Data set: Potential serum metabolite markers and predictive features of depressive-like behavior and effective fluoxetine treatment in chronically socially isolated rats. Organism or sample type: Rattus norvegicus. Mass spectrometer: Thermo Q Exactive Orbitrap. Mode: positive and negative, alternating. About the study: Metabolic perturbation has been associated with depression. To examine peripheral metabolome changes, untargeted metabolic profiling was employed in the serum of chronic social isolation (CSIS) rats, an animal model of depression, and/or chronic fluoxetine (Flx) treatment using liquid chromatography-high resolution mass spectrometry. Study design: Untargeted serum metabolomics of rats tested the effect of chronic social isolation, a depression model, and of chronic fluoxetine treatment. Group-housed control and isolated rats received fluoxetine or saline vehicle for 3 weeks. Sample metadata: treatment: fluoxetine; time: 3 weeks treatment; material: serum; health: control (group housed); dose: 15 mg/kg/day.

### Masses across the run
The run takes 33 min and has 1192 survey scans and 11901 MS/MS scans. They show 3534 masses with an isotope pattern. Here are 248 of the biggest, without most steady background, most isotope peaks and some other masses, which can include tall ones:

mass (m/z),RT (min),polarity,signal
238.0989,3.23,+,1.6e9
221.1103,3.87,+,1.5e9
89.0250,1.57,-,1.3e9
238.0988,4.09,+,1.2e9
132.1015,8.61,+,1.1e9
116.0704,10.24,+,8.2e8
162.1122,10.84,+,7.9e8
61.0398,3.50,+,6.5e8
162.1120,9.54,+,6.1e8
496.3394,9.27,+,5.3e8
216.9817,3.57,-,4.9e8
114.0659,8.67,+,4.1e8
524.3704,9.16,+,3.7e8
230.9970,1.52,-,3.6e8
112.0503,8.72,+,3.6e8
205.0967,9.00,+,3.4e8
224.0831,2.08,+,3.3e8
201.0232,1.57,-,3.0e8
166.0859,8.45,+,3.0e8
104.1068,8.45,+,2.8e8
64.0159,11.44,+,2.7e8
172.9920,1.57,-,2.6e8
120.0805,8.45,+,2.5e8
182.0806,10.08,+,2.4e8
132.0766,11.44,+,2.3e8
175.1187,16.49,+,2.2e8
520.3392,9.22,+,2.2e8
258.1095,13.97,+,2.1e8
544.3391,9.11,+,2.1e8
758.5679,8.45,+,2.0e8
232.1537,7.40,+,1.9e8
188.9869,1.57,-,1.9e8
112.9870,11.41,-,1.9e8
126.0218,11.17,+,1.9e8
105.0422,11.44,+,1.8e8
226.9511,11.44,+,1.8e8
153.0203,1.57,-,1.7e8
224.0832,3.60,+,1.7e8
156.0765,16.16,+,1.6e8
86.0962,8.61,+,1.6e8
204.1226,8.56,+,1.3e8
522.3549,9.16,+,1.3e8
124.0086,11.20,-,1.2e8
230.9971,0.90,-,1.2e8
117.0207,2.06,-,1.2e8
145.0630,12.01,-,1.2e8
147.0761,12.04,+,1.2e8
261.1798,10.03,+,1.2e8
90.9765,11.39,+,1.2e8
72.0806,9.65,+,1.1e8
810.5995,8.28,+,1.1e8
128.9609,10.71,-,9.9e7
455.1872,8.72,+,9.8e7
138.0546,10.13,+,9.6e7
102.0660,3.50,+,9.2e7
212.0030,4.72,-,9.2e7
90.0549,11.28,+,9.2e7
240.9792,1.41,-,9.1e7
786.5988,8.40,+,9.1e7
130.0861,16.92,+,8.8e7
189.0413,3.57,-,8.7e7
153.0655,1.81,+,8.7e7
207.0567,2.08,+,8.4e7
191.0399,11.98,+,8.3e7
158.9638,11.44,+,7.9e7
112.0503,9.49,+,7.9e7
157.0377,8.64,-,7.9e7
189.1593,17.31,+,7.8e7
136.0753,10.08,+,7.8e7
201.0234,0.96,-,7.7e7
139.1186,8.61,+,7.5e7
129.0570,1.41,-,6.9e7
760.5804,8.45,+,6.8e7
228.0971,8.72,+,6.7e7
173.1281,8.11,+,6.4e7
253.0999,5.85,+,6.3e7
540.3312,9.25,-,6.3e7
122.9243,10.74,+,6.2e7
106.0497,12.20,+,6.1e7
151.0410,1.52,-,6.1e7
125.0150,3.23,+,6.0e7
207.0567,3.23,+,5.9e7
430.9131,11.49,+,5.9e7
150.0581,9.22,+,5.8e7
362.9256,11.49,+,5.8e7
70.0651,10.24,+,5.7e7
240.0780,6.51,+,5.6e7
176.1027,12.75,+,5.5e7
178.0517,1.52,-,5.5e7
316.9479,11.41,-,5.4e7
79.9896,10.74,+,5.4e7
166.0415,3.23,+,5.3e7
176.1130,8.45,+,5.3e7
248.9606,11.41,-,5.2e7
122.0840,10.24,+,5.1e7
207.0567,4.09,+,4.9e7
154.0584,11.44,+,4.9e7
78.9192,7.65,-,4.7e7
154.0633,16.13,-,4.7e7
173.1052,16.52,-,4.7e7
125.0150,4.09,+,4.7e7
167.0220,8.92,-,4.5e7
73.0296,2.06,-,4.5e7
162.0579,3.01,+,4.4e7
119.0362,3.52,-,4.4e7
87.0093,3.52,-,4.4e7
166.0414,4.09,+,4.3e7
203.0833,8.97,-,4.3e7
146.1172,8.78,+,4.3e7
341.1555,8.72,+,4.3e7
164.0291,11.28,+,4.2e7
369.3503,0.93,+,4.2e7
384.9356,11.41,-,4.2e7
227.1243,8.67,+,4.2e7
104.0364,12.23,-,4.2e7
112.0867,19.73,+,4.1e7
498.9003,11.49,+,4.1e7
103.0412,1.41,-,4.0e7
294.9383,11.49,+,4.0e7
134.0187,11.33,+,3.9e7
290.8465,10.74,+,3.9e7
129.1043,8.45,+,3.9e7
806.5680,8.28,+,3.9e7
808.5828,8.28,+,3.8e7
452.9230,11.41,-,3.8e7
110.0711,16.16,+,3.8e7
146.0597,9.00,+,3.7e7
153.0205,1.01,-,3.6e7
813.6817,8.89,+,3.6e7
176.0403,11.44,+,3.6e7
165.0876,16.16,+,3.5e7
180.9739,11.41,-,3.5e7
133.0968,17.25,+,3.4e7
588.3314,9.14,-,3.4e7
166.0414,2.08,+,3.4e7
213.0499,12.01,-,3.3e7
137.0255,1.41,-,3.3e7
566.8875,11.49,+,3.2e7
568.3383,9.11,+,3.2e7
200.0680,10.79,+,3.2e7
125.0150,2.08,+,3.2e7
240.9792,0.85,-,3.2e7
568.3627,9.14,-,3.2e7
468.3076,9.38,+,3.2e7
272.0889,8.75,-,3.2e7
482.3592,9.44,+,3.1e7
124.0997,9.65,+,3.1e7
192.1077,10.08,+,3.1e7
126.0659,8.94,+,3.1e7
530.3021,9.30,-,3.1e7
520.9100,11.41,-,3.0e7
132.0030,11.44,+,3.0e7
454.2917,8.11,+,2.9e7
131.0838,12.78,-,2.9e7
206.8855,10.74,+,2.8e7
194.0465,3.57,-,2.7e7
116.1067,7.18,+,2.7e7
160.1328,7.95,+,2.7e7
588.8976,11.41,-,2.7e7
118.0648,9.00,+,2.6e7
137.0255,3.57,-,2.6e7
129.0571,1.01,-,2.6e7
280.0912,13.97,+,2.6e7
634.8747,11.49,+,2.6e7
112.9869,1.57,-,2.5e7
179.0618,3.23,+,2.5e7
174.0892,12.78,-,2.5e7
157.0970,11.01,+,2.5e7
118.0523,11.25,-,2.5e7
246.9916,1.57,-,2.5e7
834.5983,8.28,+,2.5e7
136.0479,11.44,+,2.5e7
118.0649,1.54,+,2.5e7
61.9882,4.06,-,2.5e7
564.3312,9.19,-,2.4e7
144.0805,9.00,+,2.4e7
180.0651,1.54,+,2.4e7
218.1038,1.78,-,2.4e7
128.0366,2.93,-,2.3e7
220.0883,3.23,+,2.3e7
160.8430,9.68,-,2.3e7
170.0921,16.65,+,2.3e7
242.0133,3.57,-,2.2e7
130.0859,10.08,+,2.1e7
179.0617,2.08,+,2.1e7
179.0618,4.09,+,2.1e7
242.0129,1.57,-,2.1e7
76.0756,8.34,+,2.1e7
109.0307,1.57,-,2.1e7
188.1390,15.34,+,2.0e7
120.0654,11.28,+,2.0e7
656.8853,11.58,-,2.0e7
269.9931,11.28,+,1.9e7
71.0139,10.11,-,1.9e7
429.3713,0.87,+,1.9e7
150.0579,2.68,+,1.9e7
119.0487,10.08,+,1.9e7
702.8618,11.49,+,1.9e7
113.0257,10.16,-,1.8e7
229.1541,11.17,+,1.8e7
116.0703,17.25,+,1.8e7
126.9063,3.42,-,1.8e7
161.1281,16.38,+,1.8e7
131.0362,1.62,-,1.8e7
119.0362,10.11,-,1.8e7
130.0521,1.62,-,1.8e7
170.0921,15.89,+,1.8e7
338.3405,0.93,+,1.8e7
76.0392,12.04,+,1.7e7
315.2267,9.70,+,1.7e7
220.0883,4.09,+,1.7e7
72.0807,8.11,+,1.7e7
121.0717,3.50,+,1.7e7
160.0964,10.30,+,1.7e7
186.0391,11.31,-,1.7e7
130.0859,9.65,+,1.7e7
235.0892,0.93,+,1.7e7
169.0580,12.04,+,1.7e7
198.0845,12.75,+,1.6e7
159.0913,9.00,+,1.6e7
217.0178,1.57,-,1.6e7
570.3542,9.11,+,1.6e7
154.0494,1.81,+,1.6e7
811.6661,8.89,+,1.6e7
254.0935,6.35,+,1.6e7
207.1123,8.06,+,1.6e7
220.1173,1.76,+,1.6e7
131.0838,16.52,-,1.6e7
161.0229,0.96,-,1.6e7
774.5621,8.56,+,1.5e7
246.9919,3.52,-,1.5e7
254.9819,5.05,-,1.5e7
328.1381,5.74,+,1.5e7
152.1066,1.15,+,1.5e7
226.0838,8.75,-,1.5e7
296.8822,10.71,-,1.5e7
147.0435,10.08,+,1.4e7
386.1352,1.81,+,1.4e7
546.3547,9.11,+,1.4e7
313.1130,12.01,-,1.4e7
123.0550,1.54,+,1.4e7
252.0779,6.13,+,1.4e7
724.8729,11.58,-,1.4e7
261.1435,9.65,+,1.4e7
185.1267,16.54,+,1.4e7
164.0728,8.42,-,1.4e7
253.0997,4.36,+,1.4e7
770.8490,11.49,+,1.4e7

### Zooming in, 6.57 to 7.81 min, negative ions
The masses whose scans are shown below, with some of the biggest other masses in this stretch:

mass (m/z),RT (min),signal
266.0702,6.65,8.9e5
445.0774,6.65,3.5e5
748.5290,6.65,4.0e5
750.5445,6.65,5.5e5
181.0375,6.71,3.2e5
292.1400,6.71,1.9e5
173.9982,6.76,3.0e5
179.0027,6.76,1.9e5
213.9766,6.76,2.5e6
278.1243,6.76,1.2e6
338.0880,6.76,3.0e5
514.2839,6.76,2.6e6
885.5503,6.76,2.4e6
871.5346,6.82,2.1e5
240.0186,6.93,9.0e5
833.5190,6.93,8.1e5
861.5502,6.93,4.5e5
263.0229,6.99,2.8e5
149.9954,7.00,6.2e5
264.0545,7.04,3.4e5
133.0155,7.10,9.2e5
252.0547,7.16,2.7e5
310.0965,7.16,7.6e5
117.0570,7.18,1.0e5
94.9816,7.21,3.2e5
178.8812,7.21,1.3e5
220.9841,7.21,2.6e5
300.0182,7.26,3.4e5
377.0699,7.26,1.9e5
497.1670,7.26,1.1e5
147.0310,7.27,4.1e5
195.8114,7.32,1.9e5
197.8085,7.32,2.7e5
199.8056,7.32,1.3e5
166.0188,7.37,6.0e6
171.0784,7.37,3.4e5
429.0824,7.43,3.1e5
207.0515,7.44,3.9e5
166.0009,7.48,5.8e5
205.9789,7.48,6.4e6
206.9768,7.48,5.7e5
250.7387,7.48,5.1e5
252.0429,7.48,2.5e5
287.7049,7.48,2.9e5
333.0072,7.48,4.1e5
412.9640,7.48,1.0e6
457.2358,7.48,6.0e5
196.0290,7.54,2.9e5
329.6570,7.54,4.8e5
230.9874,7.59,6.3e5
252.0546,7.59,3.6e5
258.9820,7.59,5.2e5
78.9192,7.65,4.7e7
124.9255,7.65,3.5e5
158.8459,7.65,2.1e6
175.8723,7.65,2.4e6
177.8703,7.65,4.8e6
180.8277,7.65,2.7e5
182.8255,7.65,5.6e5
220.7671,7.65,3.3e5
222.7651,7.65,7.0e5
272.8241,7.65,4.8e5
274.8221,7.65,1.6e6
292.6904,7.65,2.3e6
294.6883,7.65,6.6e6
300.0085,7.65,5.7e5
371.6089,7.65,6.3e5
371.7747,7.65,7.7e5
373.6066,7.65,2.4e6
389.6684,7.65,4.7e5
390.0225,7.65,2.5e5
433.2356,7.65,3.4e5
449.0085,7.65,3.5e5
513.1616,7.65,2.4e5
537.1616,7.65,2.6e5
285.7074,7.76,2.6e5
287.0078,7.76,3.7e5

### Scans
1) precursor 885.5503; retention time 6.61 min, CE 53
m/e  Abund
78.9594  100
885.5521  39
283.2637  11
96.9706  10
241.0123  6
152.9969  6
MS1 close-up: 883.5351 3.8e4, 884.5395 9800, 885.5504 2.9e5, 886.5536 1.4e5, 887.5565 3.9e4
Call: Probably PI 38:4, C47H83O13P, as [M-H]-. (p = 0.82).
Annotated peaks: m/z 78.9594 O3P- | m/z 96.9706 H2O4P- | m/z 152.9969 C3H6O5P- | m/z 241.0123 C6H10O8P- | m/z 885.5521 C47H82O13P- (precursor)

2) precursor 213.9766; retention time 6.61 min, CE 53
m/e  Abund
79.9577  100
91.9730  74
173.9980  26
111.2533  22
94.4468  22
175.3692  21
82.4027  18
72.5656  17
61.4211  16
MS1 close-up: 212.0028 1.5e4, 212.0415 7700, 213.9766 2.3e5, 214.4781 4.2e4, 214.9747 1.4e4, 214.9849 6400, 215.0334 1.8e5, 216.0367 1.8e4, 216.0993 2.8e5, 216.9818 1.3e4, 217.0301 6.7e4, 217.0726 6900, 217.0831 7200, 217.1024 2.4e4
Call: Likely multiply charged ion. This ion alone may not settle the call. (p = 0.90)

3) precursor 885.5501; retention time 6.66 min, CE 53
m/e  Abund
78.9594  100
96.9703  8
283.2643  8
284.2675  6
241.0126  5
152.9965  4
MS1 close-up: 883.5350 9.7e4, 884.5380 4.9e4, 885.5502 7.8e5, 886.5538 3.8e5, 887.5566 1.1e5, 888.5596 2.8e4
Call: Probably PI 38:4, C47H83O13P, as [M-H]-. (p = 0.82).
Annotated peaks: m/z 78.9594 O3P- | m/z 96.9703 H2O4P- | m/z 152.9965 C3H6O5P- | m/z 241.0126 C6H10O8P- | m/z 283.2643 C18H35O2-

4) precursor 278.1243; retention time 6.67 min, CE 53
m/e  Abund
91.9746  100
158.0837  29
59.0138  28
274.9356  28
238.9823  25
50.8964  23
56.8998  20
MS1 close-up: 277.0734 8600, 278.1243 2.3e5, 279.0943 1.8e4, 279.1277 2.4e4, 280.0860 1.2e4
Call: Ion formula probably C11H20NO7-. This scan alone may not settle the call. (p = 0.73).
Annotated peaks: m/z 59.0138 C2H3O2-

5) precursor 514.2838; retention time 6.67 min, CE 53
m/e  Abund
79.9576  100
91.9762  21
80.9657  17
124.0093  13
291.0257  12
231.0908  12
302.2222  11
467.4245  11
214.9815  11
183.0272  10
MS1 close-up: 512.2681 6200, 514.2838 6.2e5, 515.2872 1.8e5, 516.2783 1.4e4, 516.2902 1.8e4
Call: Likely Taurocholic acid, CC(CCC(=O)NCCS(=O)(=O)O)C1CCC2C3C(O)CC4CC(O)CCC4(C)C3CC(O)C12C or a close isomer (C26H45NO7S, [M-H]-). (p = 0.77). Likely class: Steroids and steroid derivatives.
Chance of each structure for C26H45NO7S [M-H]-: Taurocholic acid, CC(CCC(=O)NCCS(=O)(=O)O)C1CCC2C3C(O)CC4CC(O)CCC4(C)C3CC(O)C12C 0.11 | taurohyocholic acid, CC(CCC(=O)NCCS(=O)(=O)O)C1CCC2C3C(O)C(O)C4CC(O)CCC4(C)C3CCC12C 0.10 | CC(CCC(=O)NCCS(=O)(=O)O)C1CCC2C3(O)CCC4CC(O)CCC4(C)C3CC(O)C12C 0.08 | CC(CCC(=O)C(CN)S(=O)(=O)O)C1CCC2C3C(O)CC4CC(O)CCC4(C)C3CC(O)C12C 0.07 | CC(CCC(=O)NCCS(=O)(=O)O)C1C(O)CC2C3C(O)CC4CC(O)CCC4(C)C3CCC21C 0.06 | other 0.58
Annotated peaks: m/z 80.9657 HO3S- | m/z 183.0272 C12H7S- | m/z 231.0908 C13H13NO3-•

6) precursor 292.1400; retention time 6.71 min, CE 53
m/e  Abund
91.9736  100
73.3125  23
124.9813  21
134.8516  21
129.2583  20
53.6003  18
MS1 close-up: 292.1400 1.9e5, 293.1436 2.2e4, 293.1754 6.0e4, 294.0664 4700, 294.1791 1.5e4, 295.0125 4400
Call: Ion formula probably C12H22NO7-. This scan alone may not settle the call. Some main peaks are unassigned, so the spectrum may be mixed.

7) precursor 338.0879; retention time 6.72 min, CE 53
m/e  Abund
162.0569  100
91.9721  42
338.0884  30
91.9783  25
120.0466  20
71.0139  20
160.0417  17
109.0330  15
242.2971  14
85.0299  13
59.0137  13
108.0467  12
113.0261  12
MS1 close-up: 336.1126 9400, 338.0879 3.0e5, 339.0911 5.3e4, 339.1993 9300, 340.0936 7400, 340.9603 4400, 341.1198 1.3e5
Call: C15H16NO8-; most likely C15H17NO8 as [M-H]-. No structure assigned. (p = 0.74).
Annotated peaks: m/z 59.0137 C2H3O2- | m/z 71.0139 C3H3O2- | m/z 85.0299 C4H5O2- | m/z 108.0467 C6H6NO- | m/z 120.0466 C7H6NO- | m/z 160.0417 C9H6NO2- | m/z 162.0569 C9H8NO2- | m/z 338.0884 C15H16NO8- (precursor)

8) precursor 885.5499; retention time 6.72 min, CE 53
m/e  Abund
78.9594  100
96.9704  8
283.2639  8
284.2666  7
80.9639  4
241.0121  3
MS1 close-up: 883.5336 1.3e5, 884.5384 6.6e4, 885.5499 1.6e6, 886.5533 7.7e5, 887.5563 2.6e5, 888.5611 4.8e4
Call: Probably PI 38:4, C47H83O13P, as [M-H]-. (p = 0.81).
Annotated peaks: m/z 78.9594 O3P- | m/z 96.9704 H2O4P-

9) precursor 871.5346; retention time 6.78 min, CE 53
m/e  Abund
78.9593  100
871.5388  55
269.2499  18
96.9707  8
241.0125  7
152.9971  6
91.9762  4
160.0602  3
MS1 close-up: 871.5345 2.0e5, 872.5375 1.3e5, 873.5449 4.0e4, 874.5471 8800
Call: C46H80O13P-; most likely C46H81O13P as [M-H]-. No structure assigned. (p = 0.71).
Annotated peaks: m/z 78.9593 O3P- | m/z 96.9707 H2O4P- | m/z 152.9971 C3H6O5P- | m/z 241.0125 C6H10O8P- | m/z 269.2499 C17H33O2- | m/z 871.5388 C46H80O13P- (precursor)

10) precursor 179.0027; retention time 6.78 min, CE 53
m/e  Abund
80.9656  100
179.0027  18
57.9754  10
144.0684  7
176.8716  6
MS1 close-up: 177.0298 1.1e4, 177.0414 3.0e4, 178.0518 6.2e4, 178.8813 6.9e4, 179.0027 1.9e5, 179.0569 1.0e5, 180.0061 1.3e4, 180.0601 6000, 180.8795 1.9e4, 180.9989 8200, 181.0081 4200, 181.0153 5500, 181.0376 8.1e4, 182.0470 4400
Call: Likely inorganic or metal-containing ion. (p = 0.65)

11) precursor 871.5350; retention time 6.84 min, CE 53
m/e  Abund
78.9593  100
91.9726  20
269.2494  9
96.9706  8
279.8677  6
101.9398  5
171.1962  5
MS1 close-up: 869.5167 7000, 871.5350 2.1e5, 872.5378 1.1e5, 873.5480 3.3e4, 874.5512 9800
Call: C46H80O13P-; most likely C46H81O13P as [M-H]-. No structure assigned. (p = 0.71).
Annotated peaks: m/z 78.9593 O3P- | m/z 96.9706 H2O4P- | m/z 269.2494 C17H33O2-

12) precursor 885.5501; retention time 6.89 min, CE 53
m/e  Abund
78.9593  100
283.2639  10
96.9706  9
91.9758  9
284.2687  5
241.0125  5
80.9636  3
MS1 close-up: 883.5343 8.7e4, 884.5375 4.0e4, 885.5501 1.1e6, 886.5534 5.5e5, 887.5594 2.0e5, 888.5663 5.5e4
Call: Probably PI 38:4, C47H83O13P, as [M-H]-. (p = 0.80).
Annotated peaks: m/z 78.9593 O3P- | m/z 96.9706 H2O4P- | m/z 241.0125 C6H10O8P-

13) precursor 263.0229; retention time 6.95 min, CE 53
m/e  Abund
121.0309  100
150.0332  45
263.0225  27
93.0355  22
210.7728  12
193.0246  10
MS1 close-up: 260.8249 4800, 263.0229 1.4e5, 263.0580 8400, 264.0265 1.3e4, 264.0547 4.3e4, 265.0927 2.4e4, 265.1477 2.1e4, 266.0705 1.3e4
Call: C9H11O7S-; most likely C9H12O7S as [M-H]-. No structure assigned. This scan alone may not settle the call. (p = 0.87).
Chance of each structure for C9H12O7S [M-H]-: COc1cc(C(O)COS(=O)(=O)O)ccc1O (in silico) 0.13 | 3-methoxy-4-hydroxyphenylglycol sulfate, COc1cc(C(CO)OS(=O)(=O)O)ccc1O 0.10 | COc1cc(C(O)CO)ccc1OS(=O)(=O)O 0.09 | other 0.68
Annotated peaks: m/z 93.0355 C6H5O- | m/z 121.0309 C7H5O2- | m/z 150.0332 C8H6O3-• | m/z 263.0225 C9H11O7S- (precursor)

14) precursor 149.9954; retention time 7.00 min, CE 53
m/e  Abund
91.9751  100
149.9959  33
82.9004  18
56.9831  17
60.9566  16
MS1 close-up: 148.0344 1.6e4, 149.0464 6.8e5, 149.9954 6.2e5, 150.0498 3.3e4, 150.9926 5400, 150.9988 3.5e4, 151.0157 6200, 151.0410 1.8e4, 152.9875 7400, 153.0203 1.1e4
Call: Likely inorganic or metal-containing ion. (p = 0.65)

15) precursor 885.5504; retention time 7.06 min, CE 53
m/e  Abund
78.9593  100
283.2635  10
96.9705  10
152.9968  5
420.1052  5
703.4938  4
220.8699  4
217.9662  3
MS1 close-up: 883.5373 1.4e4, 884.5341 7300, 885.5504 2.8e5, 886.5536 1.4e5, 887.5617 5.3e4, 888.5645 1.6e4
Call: Probably PI 38:4, C47H83O13P, as [M-H]-. (p = 0.81).
Annotated peaks: m/z 78.9593 O3P- | m/z 96.9705 H2O4P- | m/z 152.9968 C3H6O5P- | m/z 703.4938 C38H72O9P-

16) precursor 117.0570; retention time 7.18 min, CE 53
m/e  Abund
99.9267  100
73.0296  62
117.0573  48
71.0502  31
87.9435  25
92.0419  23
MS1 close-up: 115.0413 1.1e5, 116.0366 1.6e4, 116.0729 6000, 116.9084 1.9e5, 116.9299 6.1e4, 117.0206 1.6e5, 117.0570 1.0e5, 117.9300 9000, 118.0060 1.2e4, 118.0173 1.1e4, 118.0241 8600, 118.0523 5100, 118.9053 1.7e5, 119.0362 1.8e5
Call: No confident formula. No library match. The spectrum may be mixed.

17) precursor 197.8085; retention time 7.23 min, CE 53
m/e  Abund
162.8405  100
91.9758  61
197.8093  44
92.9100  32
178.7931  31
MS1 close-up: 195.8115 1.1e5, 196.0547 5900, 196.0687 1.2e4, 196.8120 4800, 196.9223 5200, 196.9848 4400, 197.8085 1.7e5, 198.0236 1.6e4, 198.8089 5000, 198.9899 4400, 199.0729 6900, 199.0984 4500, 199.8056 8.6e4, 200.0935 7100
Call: Likely inorganic or metal-containing ion. (p = 0.65)

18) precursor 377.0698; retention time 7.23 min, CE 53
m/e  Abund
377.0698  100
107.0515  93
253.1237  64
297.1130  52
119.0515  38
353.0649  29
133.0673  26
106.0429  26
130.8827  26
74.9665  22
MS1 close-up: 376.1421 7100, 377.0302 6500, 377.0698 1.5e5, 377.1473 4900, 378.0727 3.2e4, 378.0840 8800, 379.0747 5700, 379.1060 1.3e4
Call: Ion formula probably C18H17O7S-. (p = 0.66).
Chance of each structure for C18H18O7S [M-H]-: Enterolactone 3''-sulfate, O=C1OCC(Cc2cccc(OS(=O)(=O)O)c2)C1Cc1cccc(O)c1 0.43 | Enterolactone 3'-sulfate, O=C1OCC(Cc2cccc(O)c2)C1Cc1cccc(OS(=O)(=O)O)c1 0.09 | other 0.48
Annotated peaks: m/z 106.0429 C7H6O-• | m/z 107.0515 C7H7O- | m/z 119.0515 C8H7O- | m/z 253.1237 C17H17O2- | m/z 377.0698 C18H17O7S- (precursor)

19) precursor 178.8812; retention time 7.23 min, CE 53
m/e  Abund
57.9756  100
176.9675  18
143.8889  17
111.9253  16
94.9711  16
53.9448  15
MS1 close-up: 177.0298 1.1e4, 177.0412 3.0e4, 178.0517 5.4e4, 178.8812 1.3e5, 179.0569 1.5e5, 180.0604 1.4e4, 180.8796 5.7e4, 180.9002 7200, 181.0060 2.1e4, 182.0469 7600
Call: Likely inorganic or metal-containing ion. (p = 0.65) The spectrum may be mixed.

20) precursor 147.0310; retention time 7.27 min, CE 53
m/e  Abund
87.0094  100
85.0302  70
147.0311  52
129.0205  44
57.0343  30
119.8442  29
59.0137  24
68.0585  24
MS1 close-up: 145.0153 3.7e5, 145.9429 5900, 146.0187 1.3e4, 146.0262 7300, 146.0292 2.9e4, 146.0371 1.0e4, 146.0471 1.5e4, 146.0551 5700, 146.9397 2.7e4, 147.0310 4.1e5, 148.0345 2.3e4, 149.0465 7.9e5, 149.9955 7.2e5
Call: Composition C5H7O5-; not identified further. (p = 0.92).
Annotated peaks: m/z 57.0343 C3H5O- | m/z 59.0137 C2H3O2- | m/z 85.0302 C4H5O2- | m/z 87.0094 C3H3O3- | m/z 129.0205 C5H5O4- | m/z 147.0311 C5H7O5- (precursor)

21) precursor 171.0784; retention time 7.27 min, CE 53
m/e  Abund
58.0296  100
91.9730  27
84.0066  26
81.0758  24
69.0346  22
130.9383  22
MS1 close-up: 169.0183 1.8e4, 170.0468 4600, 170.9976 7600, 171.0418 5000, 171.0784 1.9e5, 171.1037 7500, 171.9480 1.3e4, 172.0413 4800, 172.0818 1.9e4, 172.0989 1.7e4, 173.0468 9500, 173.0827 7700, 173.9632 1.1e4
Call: No confident formula. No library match.

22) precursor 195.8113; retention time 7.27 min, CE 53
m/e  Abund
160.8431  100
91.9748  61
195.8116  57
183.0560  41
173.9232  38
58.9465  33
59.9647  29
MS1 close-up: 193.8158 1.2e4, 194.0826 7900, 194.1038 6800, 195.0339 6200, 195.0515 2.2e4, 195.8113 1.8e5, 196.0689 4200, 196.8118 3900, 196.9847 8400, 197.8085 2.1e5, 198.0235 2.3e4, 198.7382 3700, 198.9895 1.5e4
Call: Likely inorganic or metal-containing ion. (p = 0.65)

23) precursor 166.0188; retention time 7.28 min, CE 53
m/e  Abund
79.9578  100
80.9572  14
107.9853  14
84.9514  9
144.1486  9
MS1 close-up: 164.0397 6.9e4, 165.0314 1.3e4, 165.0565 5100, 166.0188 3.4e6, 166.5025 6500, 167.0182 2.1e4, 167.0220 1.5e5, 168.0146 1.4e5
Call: Ion formula probably C5H4N5S-. Some main peaks are unassigned, so the spectrum may be mixed.

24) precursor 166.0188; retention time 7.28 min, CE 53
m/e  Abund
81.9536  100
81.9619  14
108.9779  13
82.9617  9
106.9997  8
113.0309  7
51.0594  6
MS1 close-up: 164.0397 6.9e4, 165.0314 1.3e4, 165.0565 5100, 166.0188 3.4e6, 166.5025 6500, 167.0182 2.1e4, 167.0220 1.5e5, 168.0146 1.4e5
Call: Likely inorganic or metal-containing ion. (p = 0.80)

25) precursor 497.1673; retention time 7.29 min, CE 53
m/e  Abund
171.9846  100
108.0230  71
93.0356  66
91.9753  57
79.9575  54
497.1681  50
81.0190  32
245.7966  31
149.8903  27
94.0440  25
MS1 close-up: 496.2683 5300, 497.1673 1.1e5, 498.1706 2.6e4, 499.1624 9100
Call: C24H33O7S2-; most likely C24H34O7S2 as [M-H]-. No structure assigned. (p = 0.92). Likely class: Benzene and substituted derivatives. This scan alone may not settle the call.
Chance of each structure for C24H34O7S2 [M-H]-: 4-dodecyl-2-(4-sulfophenoxy)benzenesulfonic acid, CCCCCCCCCCCCc1ccc(S(=O)(=O)O)c(Oc2ccc(S(=O)(=O)O)cc2)c1 0.20 | 2-dodecyl-4-(4-sulfophenoxy)benzenesulfonic acid, CCCCCCCCCCCCc1cc(Oc2ccc(S(=O)(=O)O)cc2)ccc1S(=O)(=O)O 0.06 | 2-dodecyl-6-(4-sulfophenoxy)benzenesulfonic acid, CCCCCCCCCCCCc1cccc(Oc2ccc(S(=O)(=O)O)cc2)c1S(=O)(=O)O 0.06 | 2-dodecyl-3-(2-sulfophenoxy)benzenesulfonic acid, CCCCCCCCCCCCc1c(Oc2ccccc2S(=O)(=O)O)cccc1S(=O)(=O)O 0.05 | 5-dodecyl-2-(4-sulfophenoxy)benzenesulfonic acid, CCCCCCCCCCCCc1ccc(Oc2ccc(S(=O)(=O)O)cc2)c(S(=O)(=O)O)c1 0.03 | other 0.60
Annotated peaks: m/z 93.0356 C6H5O- | m/z 171.9846 C6H4O4S-• | m/z 497.1681 C24H33O7S2- (precursor)

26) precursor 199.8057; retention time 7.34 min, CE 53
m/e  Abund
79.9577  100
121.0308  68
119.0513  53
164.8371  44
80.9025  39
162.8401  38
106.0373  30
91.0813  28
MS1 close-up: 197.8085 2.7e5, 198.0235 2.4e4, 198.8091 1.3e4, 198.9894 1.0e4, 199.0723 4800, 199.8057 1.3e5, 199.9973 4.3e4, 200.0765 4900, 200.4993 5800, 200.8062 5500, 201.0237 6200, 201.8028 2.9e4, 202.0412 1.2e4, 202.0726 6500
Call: Likely inorganic or metal-containing ion. (p = 0.80)

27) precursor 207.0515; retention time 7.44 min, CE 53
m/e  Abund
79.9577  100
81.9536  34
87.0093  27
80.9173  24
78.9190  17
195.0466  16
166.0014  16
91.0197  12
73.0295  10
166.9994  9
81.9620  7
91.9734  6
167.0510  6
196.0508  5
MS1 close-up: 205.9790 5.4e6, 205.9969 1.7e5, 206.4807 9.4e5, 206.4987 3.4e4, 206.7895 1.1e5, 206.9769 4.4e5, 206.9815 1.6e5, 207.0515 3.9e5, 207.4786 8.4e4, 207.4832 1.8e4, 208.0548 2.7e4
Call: No confident formula. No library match. The spectrum may be mixed.

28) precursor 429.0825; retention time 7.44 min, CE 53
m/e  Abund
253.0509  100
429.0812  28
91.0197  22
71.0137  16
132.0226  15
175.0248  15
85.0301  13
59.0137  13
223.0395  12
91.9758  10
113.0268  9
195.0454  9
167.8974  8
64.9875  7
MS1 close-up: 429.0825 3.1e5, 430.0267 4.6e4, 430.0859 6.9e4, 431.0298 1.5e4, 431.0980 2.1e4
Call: Tentatively daidzein-7-o-glucuronide, O=C(O)C1OC(Oc2ccc3c(=O)c(-c4ccc(O)cc4)coc3c2)C(O)C(O)C1O or a related isomer (C21H18O10, [M-H]-). (p = 0.51). Likely class: Isoflavonoids.
Chance of each structure for C21H18O10 [M-H]-: daidzein-7-o-glucuronide, O=C(O)C1OC(Oc2ccc3c(=O)c(-c4ccc(O)cc4)coc3c2)C(O)C(O)C1O 0.33 | Daidzein 4'-O-glucuronide, O=C(O)C1OC(Oc2ccc(-c3coc4cc(O)ccc4c3=O)cc2)C(O)C(O)C1O 0.13 | other 0.54
Annotated peaks: m/z 59.0137 C2H3O2- | m/z 71.0137 C3H3O2- | m/z 85.0301 C4H5O2- | m/z 175.0248 C6H7O6- | m/z 195.0454 C13H7O2- | m/z 253.0509 C15H9O4- | m/z 429.0812 C21H17O10- (precursor)

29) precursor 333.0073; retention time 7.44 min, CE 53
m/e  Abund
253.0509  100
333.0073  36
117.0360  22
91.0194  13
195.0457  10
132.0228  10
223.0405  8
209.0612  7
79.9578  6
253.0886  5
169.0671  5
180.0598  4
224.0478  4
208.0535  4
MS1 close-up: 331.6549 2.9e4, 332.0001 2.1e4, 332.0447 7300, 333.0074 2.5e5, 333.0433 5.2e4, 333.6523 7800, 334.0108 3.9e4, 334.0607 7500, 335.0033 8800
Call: C15H9O7S-; most likely C15H10O7S as [M-H]-. No structure assigned. (p = 0.96). Likely class: Isoflavonoids.
Annotated peaks: m/z 169.0671 C12H9O- | m/z 195.0457 C13H7O2- | m/z 209.0612 C14H9O2- | m/z 253.0509 C15H9O4- | m/z 333.0073 C15H9O7S- (precursor)

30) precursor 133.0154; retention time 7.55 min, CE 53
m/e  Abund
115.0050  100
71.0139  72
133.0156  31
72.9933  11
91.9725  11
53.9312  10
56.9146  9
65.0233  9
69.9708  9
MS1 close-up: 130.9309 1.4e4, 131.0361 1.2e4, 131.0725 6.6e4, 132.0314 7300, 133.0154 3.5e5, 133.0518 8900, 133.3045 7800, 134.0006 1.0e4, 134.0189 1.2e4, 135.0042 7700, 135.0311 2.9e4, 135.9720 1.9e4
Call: Precursor loses H2O to 115.0050. No confident formula. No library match.

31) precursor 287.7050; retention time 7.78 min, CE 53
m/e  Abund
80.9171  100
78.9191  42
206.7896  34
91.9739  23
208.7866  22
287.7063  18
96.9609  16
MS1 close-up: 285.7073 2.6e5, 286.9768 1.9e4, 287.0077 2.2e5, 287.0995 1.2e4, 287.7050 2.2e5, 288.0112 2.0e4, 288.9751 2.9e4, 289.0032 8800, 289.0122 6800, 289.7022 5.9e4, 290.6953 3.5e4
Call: Likely inorganic or metal-containing ion. (p = 0.80)

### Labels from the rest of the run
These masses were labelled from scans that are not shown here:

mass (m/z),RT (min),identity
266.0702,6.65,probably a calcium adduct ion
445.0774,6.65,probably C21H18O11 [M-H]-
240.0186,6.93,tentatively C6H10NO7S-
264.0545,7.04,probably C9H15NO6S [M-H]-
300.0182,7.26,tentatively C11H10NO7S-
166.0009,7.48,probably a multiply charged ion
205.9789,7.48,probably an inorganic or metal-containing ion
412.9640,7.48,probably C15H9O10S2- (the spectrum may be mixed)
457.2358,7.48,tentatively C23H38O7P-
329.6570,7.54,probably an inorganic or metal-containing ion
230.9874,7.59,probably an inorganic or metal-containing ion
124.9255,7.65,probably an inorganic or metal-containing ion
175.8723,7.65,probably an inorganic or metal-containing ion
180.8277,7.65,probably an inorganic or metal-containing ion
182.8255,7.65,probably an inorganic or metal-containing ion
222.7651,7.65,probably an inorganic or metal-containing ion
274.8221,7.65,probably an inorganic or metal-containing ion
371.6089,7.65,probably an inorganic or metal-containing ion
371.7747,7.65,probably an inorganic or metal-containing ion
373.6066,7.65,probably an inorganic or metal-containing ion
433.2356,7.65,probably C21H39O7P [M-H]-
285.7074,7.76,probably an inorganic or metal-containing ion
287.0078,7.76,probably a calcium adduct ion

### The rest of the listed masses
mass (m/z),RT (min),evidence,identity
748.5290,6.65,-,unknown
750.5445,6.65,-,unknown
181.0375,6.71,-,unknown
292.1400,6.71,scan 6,tentatively C12H22NO7- (the spectrum may be mixed)
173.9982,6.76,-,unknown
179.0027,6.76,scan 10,probably an inorganic or metal-containing ion
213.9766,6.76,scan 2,probably a multiply charged ion
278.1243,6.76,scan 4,tentatively C11H20NO7-
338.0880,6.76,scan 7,probably C15H17NO8 [M-H]-
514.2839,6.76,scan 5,"likely Taurocholic acid or an isomer, C26H45NO7S [M-H]-"
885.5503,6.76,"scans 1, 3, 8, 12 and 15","likely PI 38:4, C47H83O13P [M-H]-"
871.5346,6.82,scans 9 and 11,probably C46H81O13P [M-H]-
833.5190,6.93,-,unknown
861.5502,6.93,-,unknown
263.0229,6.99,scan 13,probably C9H12O7S [M-H]-
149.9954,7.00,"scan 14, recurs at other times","probably an inorganic or metal-containing ion (perhaps background, or a peak's tail)"
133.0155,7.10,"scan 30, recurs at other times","unknown (perhaps background, or a peak's tail)"
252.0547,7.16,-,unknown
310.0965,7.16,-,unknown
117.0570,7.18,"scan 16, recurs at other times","unknown (perhaps background, or a peak's tail)"
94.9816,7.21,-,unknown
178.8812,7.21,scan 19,probably an inorganic or metal-containing ion
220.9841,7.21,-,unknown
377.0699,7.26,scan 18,tentatively C18H17O7S-
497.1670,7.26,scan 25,probably C24H34O7S2 [M-H]-
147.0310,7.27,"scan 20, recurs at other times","C5H7O5- (perhaps background, or a peak's tail)"
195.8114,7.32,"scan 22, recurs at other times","probably an inorganic or metal-containing ion (perhaps background, or a peak's tail)"
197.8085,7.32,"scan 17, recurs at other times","probably an inorganic or metal-containing ion (perhaps background, or a peak's tail)"
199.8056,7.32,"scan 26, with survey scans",probably an isotope peak of 197.8085
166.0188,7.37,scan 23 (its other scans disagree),tentatively C5H4N5S- (the spectrum may be mixed)
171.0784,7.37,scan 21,unknown
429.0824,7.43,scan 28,"tentatively daidzein-7-o-glucuronide or an isomer, C21H18O10 [M-H]-"
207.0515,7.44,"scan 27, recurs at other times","unknown (perhaps background, or a peak's tail)"
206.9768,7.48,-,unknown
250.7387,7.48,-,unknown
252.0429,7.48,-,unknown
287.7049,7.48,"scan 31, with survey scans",probably an isotope peak of 285.7074
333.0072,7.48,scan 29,probably C15H10O7S [M-H]-
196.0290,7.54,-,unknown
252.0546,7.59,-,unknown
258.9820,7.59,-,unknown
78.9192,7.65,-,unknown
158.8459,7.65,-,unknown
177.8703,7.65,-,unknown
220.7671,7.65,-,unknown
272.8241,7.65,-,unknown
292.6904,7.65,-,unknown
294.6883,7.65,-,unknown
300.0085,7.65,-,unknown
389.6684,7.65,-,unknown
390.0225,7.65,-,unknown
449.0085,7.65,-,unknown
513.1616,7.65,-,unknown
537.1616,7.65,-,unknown